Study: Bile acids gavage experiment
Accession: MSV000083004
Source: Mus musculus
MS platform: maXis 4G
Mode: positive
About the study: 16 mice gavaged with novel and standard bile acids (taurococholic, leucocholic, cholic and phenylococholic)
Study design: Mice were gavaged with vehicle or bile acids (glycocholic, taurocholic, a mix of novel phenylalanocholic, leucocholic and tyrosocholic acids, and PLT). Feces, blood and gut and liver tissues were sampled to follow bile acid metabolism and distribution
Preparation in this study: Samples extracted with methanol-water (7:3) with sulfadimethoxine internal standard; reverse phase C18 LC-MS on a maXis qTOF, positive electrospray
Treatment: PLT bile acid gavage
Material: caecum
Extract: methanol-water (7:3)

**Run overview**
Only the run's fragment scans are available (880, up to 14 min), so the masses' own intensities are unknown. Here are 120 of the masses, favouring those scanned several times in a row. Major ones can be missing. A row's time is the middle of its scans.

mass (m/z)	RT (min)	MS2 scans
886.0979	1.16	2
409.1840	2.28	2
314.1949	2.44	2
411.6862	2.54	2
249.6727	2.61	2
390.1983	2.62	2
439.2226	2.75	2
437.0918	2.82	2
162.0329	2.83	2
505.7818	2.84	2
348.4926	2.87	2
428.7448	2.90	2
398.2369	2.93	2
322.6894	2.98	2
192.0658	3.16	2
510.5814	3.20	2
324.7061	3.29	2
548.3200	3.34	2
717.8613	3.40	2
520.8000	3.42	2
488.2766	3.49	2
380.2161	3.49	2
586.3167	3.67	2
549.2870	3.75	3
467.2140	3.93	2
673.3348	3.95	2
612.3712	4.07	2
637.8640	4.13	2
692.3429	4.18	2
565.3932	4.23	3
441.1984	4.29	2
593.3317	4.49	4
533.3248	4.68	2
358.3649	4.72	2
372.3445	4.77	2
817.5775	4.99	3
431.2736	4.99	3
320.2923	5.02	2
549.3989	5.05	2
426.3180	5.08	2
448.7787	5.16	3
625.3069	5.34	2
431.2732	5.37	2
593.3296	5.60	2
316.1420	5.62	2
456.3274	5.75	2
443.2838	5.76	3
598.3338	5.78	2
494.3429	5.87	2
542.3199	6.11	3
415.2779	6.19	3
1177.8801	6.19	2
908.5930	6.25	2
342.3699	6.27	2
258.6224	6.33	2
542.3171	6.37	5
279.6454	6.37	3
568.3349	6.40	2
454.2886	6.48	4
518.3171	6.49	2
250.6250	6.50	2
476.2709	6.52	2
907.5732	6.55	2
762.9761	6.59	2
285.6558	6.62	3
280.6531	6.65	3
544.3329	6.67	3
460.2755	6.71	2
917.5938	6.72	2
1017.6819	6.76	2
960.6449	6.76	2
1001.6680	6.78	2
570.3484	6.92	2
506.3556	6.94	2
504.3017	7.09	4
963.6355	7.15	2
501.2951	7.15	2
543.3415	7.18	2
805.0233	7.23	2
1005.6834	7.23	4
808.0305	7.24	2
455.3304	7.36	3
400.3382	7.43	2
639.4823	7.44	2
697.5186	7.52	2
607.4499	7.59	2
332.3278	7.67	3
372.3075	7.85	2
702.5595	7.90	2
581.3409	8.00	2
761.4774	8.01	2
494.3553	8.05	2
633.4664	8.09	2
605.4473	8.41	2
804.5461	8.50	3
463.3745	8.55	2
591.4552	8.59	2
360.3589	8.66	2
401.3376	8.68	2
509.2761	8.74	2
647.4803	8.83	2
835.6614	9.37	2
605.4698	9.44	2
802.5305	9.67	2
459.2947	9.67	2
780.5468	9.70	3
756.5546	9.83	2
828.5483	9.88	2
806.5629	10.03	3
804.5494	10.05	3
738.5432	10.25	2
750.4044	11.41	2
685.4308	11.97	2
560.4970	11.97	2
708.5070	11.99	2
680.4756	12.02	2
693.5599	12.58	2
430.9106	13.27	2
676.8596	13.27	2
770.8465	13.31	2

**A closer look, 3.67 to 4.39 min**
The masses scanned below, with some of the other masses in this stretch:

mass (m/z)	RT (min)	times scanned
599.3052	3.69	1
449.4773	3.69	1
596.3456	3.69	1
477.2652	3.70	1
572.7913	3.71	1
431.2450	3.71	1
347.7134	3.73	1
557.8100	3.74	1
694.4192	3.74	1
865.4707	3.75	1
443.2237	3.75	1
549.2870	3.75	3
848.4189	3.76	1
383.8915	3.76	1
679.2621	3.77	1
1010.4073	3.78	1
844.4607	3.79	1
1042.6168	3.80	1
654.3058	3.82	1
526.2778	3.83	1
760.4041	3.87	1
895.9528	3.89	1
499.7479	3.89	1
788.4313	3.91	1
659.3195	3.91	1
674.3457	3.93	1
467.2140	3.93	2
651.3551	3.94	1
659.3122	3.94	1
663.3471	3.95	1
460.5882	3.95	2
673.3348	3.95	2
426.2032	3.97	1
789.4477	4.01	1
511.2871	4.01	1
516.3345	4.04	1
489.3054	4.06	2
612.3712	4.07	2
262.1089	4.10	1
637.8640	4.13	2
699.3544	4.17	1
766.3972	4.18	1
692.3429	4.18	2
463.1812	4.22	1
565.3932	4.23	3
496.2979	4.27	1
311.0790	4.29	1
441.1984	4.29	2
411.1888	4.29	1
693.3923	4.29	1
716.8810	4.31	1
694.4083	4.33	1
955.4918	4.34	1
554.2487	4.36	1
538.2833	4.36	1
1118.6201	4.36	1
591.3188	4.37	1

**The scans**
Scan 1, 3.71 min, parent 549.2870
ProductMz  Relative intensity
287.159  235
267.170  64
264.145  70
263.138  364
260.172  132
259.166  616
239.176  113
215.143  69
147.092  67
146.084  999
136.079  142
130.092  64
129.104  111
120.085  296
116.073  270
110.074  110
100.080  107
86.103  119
Tentative composition C27H41N4O8+. (p = 0.63).
Assigned peaks:
  m/z 146.084 C9H10N2+•
  m/z 147.092 C9H11N2+
  m/z 215.143 C15H19O+
  m/z 239.176 C13H23N2O2+
  m/z 259.166 C12H23N2O4+
  m/z 264.145 C11H22NO6+
  m/z 267.170 C14H23N2O3+

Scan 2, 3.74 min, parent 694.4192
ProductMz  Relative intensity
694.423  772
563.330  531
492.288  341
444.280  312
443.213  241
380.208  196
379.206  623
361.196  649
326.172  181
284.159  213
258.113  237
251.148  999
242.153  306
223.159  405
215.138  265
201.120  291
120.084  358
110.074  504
C32H56N9O8+; most likely C32H55N9O8 as [M+H]+. No structure assigned. This scan alone may not settle the call. (p = 0.84).
Assigned peaks:
  m/z 251.148 C7H19N6O4+
  m/z 258.113 C15H16NO3+
  m/z 326.172 C15H24N3O5+
  m/z 444.280 C15H38N7O8+
  m/z 563.330 C26H43N8O6+
  m/z 694.423 precursor

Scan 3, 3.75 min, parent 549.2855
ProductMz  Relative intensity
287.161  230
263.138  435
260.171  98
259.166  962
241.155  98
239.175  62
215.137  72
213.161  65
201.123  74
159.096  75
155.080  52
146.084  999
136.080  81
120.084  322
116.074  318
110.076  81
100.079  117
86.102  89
Tentative composition C27H41N4O8+. (p = 0.63).
Assigned peaks:
  m/z 146.084 C9H10N2+•
  m/z 201.123 C9H17N2O3+
  m/z 213.161 C11H21N2O2+
  m/z 239.175 C13H23N2O2+
  m/z 241.155 C12H21N2O3+
  m/z 259.166 C12H23N2O4+
  m/z 287.161 C13H23N2O5+

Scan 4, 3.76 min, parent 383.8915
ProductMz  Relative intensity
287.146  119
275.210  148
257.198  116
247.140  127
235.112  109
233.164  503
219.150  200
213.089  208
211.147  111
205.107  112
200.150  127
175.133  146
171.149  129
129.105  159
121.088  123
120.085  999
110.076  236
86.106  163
Unknown.

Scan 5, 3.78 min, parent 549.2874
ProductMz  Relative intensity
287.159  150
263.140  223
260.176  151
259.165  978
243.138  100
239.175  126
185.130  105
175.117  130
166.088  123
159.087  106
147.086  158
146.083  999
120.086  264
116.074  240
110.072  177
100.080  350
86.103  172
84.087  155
No annotation.

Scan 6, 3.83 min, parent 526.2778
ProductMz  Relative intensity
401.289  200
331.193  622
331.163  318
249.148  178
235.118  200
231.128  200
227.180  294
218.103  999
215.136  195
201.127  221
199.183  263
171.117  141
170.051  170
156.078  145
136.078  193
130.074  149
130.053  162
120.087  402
By mass alone: 171.117 C13H15+.

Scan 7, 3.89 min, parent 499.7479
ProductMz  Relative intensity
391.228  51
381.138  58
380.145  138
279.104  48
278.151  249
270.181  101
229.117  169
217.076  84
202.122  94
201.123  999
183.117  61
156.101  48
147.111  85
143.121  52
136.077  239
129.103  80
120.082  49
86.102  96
By mass alone: 136.077 C8H10NO+, 129.103 C6H13N2O+. Often a marker: 136.077 (tyrosine immonium); isomers are possible.

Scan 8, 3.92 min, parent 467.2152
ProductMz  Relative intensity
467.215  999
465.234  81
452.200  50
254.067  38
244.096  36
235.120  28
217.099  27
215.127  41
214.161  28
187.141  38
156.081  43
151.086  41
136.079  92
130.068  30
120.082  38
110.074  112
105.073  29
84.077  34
By mass alone: 156.081 C11H10N+, 120.082 C8H10N+. Often a marker: 120.082 (phenylalanine immonium); isomers are possible.

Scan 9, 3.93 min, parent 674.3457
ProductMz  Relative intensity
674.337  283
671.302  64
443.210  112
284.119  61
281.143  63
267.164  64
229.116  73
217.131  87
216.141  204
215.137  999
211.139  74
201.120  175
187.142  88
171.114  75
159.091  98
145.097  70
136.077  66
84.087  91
By mass alone: 159.091 C10H11N2+, 145.097 C6H13N2O2+.

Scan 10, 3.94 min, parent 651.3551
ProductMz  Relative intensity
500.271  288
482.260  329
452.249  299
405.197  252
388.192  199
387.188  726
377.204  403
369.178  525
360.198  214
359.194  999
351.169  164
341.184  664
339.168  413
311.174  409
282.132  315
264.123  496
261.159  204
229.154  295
C32H51N4O10+; most likely C32H50N4O10 as [M+H]+. No structure assigned. (p = 0.94).
Assigned peaks:
  m/z 264.123 C14H18NO4+
  m/z 339.168 C15H23N4O5+
  m/z 341.184 C15H25N4O5+
  m/z 359.194 C15H27N4O6+
  m/z 377.204 C15H29N4O7+
  m/z 387.188 C16H27N4O7+
  m/z 405.197 C16H29N4O8+
  m/z 452.249 C20H38NO10+
  m/z 500.271 C31H36N2O4+•
Ranked candidates for C32H50N4O10 [M+H]+:
  CC(C)CC(NC(=O)C(Cc1ccccc1)NCC(=O)C(O)C(O)C(O)CO)C(=O)NC(CC(C)C)C(=O)N1CCCC1C(=O)O (in silico): 0.18
  none of these: 0.82

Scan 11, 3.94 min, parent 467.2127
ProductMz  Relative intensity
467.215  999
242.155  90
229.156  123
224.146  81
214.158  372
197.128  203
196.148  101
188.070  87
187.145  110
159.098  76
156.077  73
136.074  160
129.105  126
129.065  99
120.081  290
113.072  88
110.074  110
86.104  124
By mass alone: 156.077 C6H10N3O2+, 120.081 C8H10N+, 113.072 C5H9N2O+. Often a marker: 120.081 (phenylalanine immonium); isomers are possible.

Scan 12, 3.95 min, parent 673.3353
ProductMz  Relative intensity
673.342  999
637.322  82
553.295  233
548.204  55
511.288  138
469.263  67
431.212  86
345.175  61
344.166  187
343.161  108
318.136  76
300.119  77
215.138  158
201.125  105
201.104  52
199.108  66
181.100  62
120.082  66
Elutes with scan 10, and the two masses fit one molecule, C32H50N4O10, as [M+H]+ there and [M+Na]+ here. So this ion is probably C32H50N4NaO10+.
Assigned peaks:
  m/z 199.108 C9H15N2O3+
  m/z 201.104 C12H13N2O+
  m/z 201.125 C12H18NaO+
  m/z 215.138 C8H20N2NaO3+
  m/z 300.119 C12H18N3O6+
  m/z 431.212 C16H32N4NaO8+
  m/z 553.295 C31H41N2O7+
  m/z 673.342 precursor

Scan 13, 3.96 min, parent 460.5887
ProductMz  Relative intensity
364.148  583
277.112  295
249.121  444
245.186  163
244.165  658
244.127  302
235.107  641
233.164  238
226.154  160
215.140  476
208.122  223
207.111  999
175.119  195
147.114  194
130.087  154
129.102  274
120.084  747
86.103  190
By mass alone: 130.087 C6H12NO2+.

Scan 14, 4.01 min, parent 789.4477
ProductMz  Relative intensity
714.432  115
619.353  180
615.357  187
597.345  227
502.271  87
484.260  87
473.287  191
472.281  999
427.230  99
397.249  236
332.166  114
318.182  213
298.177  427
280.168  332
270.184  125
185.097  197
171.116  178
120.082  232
C38H61N8O10+; most likely C38H60N8O10 as [M+H]+. No structure assigned. (p = 0.92).
Assigned peaks:
  m/z 185.097 C13H13O+
  m/z 318.182 C17H24N3O3+
  m/z 472.281 C26H38N3O5+
  m/z 619.353 C35H47N4O6+

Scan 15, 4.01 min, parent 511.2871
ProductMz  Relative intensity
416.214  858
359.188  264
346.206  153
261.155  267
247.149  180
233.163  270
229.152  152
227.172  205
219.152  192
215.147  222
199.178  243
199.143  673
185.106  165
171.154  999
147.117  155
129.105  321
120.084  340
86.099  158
Tentative composition C26H40N4NaO5+. Another ion of the same compound would help confirm this.

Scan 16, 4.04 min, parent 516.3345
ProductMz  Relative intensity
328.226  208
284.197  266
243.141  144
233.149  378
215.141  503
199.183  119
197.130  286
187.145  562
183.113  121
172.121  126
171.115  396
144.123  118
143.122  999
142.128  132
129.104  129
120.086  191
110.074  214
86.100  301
Tentative composition C24H46N5O7+.

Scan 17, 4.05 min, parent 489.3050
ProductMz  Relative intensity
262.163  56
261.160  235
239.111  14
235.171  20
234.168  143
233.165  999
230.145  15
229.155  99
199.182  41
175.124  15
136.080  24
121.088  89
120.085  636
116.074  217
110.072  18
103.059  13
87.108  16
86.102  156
Ion formula C26H41N4O5+; adduct and structure open. (p = 1.00). Likely class: Polypeptides.
Assigned peaks:
  m/z 229.155 C11H21N2O3+
  m/z 233.165 C14H21N2O+
  m/z 261.160 C15H21N2O2+

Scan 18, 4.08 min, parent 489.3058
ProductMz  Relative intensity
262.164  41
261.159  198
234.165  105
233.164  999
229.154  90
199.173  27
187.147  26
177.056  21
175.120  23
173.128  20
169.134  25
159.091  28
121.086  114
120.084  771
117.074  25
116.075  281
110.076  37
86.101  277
Tentative composition C26H41N4O5+. This scan alone may not settle the call. Some main peaks are unassigned, so the spectrum may be mixed.

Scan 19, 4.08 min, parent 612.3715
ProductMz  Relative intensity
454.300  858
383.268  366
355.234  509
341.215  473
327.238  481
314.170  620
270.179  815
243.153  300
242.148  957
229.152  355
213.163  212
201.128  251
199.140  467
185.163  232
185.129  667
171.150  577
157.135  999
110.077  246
By mass alone: 171.150 C9H19N2O+, 157.135 C8H17N2O+.

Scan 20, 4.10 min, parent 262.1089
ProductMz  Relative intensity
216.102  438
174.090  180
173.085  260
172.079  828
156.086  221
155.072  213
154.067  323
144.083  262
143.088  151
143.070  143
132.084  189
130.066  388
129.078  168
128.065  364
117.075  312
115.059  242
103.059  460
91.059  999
By mass alone: 130.066 C9H8N+. Often a marker: 130.066 (indole methylene); isomers are possible.

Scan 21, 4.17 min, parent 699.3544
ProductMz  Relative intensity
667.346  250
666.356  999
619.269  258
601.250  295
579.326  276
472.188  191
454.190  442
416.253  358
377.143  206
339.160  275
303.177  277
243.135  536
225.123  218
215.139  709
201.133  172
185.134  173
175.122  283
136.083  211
Formula only (level 4): C38H44F2N8O3, [M+H]+.
Assigned peaks:
  m/z 185.134 C11H18FO+
  m/z 215.139 C10H19N2O3+
  m/z 243.135 C12H15N6+
  m/z 339.160 C22H19N4+
  m/z 454.190 C26H24N5O3+
  m/z 472.188 C25H23FN7O2+
  m/z 601.250 C31H31F2N8O3+ (C7H14 lost)
  m/z 666.356 C38H45FN7O3+ (FN lost)

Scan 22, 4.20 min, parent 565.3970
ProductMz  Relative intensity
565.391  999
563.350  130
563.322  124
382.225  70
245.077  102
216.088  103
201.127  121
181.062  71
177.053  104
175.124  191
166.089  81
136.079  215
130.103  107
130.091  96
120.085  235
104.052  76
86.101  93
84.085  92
Not annotated.

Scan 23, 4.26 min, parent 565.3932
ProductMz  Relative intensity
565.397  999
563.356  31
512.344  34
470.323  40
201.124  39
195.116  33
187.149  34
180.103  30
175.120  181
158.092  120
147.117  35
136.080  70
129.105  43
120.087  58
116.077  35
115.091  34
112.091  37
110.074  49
Ion formula C30H53N4O6+; adduct and structure open. This scan alone may not settle the call.

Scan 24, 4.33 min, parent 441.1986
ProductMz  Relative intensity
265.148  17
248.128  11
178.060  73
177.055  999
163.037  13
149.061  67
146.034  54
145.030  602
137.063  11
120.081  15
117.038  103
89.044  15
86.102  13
Tentatively Diferuloyl putrescine, COc1cc(C=CC(=O)NCCCCNC(=O)C=Cc2ccc(O)c(OC)c2)ccc1O or a related isomer (C24H28N2O6, [M+H]+). This scan alone may not settle the call. (p = 0.59).
Assigned peaks:
  m/z 149.061 C9H9O2+
  m/z 177.055 C10H9O3+
Ranked candidates for C24H28N2O6 [M+H]+:
  Diferuloyl putrescine, COc1cc(C=CC(=O)NCCCCNC(=O)C=Cc2ccc(O)c(OC)c2)ccc1O: 0.32
  COc1cc(C=CC(=O)N(CCCCN)C(=O)C=Cc2ccc(O)c(OC)c2)ccc1O: 0.03
  none of these: 0.65

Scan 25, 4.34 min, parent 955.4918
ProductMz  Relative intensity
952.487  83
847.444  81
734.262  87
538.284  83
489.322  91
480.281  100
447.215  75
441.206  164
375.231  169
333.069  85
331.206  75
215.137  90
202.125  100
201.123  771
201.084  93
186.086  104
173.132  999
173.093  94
By mass alone: 173.093 C7H13N2O3+.

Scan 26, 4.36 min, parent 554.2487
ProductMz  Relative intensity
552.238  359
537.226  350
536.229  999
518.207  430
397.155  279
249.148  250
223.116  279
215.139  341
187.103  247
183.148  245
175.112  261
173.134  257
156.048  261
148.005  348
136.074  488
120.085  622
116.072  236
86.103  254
By mass alone: 173.134 C13H17+.

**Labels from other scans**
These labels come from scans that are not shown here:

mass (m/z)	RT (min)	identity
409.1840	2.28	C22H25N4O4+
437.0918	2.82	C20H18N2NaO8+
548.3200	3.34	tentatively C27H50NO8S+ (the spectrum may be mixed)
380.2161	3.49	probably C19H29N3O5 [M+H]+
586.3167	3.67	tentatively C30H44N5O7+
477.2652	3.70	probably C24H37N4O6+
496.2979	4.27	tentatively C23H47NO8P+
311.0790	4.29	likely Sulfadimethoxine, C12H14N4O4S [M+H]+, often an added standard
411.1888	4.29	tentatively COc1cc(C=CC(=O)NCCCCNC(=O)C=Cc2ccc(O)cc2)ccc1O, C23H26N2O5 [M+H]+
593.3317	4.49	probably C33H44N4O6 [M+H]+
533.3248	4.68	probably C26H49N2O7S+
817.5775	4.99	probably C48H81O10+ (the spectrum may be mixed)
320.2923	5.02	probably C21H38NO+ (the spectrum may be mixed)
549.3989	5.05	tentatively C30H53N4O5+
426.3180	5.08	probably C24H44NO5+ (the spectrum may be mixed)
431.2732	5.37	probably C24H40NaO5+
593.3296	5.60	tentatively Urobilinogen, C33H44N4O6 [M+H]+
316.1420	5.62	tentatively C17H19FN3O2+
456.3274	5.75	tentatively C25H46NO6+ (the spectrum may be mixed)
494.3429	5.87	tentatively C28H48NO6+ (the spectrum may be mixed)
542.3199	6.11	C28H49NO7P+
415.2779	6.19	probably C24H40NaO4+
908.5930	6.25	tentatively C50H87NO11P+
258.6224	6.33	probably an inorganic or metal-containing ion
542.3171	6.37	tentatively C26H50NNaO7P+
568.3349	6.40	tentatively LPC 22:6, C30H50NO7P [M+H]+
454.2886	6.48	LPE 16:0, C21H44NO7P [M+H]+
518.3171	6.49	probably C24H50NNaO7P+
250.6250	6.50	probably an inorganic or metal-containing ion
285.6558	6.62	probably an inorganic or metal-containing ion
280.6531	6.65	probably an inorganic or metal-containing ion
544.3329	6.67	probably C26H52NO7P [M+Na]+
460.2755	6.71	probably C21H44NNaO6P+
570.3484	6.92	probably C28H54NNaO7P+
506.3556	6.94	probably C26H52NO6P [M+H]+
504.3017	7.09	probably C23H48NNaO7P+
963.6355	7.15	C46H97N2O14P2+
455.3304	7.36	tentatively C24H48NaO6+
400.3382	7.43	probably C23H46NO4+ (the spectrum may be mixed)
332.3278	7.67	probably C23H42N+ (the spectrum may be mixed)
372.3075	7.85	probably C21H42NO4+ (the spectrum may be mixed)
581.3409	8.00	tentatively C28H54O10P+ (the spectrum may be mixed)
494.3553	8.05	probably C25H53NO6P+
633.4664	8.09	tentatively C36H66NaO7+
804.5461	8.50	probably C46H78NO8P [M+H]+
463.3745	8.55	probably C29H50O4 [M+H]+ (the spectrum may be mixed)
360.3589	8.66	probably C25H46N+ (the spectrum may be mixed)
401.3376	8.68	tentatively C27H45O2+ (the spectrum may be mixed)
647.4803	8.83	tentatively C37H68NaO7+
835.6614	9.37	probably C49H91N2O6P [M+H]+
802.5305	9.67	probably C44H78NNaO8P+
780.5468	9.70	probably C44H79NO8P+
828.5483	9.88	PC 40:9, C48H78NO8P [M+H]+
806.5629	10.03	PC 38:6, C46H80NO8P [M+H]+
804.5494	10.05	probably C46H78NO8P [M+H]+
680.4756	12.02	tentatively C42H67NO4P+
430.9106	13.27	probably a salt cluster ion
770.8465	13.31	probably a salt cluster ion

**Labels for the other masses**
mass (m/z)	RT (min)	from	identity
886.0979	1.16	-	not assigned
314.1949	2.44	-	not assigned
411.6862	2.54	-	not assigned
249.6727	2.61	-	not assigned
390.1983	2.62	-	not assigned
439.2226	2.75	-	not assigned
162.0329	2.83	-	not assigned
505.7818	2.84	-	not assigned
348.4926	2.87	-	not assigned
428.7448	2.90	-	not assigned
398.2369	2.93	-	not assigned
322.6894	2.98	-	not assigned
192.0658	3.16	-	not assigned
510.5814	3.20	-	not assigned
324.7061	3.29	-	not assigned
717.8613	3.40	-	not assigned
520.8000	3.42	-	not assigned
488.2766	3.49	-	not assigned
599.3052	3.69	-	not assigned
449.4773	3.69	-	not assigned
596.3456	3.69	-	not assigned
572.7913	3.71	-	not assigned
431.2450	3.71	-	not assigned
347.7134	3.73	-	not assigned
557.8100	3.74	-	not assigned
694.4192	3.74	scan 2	probably C32H55N9O8 [M+H]+
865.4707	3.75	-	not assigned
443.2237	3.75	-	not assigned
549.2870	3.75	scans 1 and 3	tentatively C27H41N4O8+
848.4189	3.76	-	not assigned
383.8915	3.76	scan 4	not assigned
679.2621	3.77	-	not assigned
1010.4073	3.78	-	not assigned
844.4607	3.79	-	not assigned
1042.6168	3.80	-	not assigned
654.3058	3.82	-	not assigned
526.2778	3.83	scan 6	not assigned
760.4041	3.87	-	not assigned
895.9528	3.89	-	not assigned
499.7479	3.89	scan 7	not assigned
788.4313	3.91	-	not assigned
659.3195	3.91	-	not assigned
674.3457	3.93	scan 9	not assigned
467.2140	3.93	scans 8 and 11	not assigned
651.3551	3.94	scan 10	probably C32H50N4O10 [M+H]+
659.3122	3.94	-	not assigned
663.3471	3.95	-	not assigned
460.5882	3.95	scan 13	not assigned
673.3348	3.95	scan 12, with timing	probably [M+Na]+ of the molecule that gives 651.3551 (C32H50N4O10)
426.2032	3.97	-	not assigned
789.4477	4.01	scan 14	probably C38H60N8O10 [M+H]+
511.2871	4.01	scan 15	tentatively C26H40N4NaO5+
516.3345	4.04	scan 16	tentatively C24H46N5O7+
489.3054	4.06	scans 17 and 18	C26H41N4O5+
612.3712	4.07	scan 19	not assigned
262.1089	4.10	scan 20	not assigned
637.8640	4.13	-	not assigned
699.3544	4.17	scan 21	probably C38H44F2N8O3 [M+H]+
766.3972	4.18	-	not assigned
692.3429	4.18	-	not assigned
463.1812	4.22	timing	probably [M+Na]+ of the molecule that gives 441.1984 (tentatively Diferuloyl putrescine or an isomer)
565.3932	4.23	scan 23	probably C30H53N4O6+
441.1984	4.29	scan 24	tentatively Diferuloyl putrescine or an isomer, C24H28N2O6 [M+H]+
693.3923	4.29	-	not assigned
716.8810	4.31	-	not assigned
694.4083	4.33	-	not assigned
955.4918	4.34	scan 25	not assigned
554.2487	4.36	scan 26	not assigned
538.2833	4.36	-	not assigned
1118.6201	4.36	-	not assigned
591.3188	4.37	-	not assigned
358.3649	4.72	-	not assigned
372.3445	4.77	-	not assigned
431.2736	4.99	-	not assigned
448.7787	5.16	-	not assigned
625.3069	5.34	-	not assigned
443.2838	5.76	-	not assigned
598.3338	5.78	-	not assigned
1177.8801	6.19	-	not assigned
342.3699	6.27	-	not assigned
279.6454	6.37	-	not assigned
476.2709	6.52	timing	probably [M+Na]+ of the molecule that gives 454.2886 (LPE 16:0)
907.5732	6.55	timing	probably [2M+H]+ of the molecule that gives 454.2886 (LPE 16:0)
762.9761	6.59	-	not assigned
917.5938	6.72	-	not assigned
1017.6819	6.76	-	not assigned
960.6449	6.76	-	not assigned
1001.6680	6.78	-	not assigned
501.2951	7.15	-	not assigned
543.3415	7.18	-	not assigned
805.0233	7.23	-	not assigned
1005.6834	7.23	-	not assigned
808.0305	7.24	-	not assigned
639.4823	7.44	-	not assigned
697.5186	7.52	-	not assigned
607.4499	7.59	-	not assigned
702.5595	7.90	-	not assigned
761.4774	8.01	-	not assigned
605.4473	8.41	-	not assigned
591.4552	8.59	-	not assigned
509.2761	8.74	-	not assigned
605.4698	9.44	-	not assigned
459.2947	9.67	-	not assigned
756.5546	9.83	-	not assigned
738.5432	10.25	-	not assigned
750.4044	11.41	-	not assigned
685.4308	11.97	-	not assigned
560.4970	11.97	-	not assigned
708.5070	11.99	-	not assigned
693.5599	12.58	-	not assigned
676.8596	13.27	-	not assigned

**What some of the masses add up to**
- At 3.94 min, 2 masses probably come from one molecule, C32H50N4O10: 651.3551 [M+H]+ and 673.3348 [M+Na]+.
- At 4.29 min, 2 masses probably come from one molecule, tentatively Diferuloyl putrescine or an isomer (C24H28N2O6): 441.1984 [M+H]+ and 463.1812 [M+Na]+.
- At 6.48 min, 3 masses probably come from one molecule, LPE 16:0 (C21H44NO7P): 454.2886 [M+H]+, 476.2709 [M+Na]+ and 907.5732 [2M+H]+.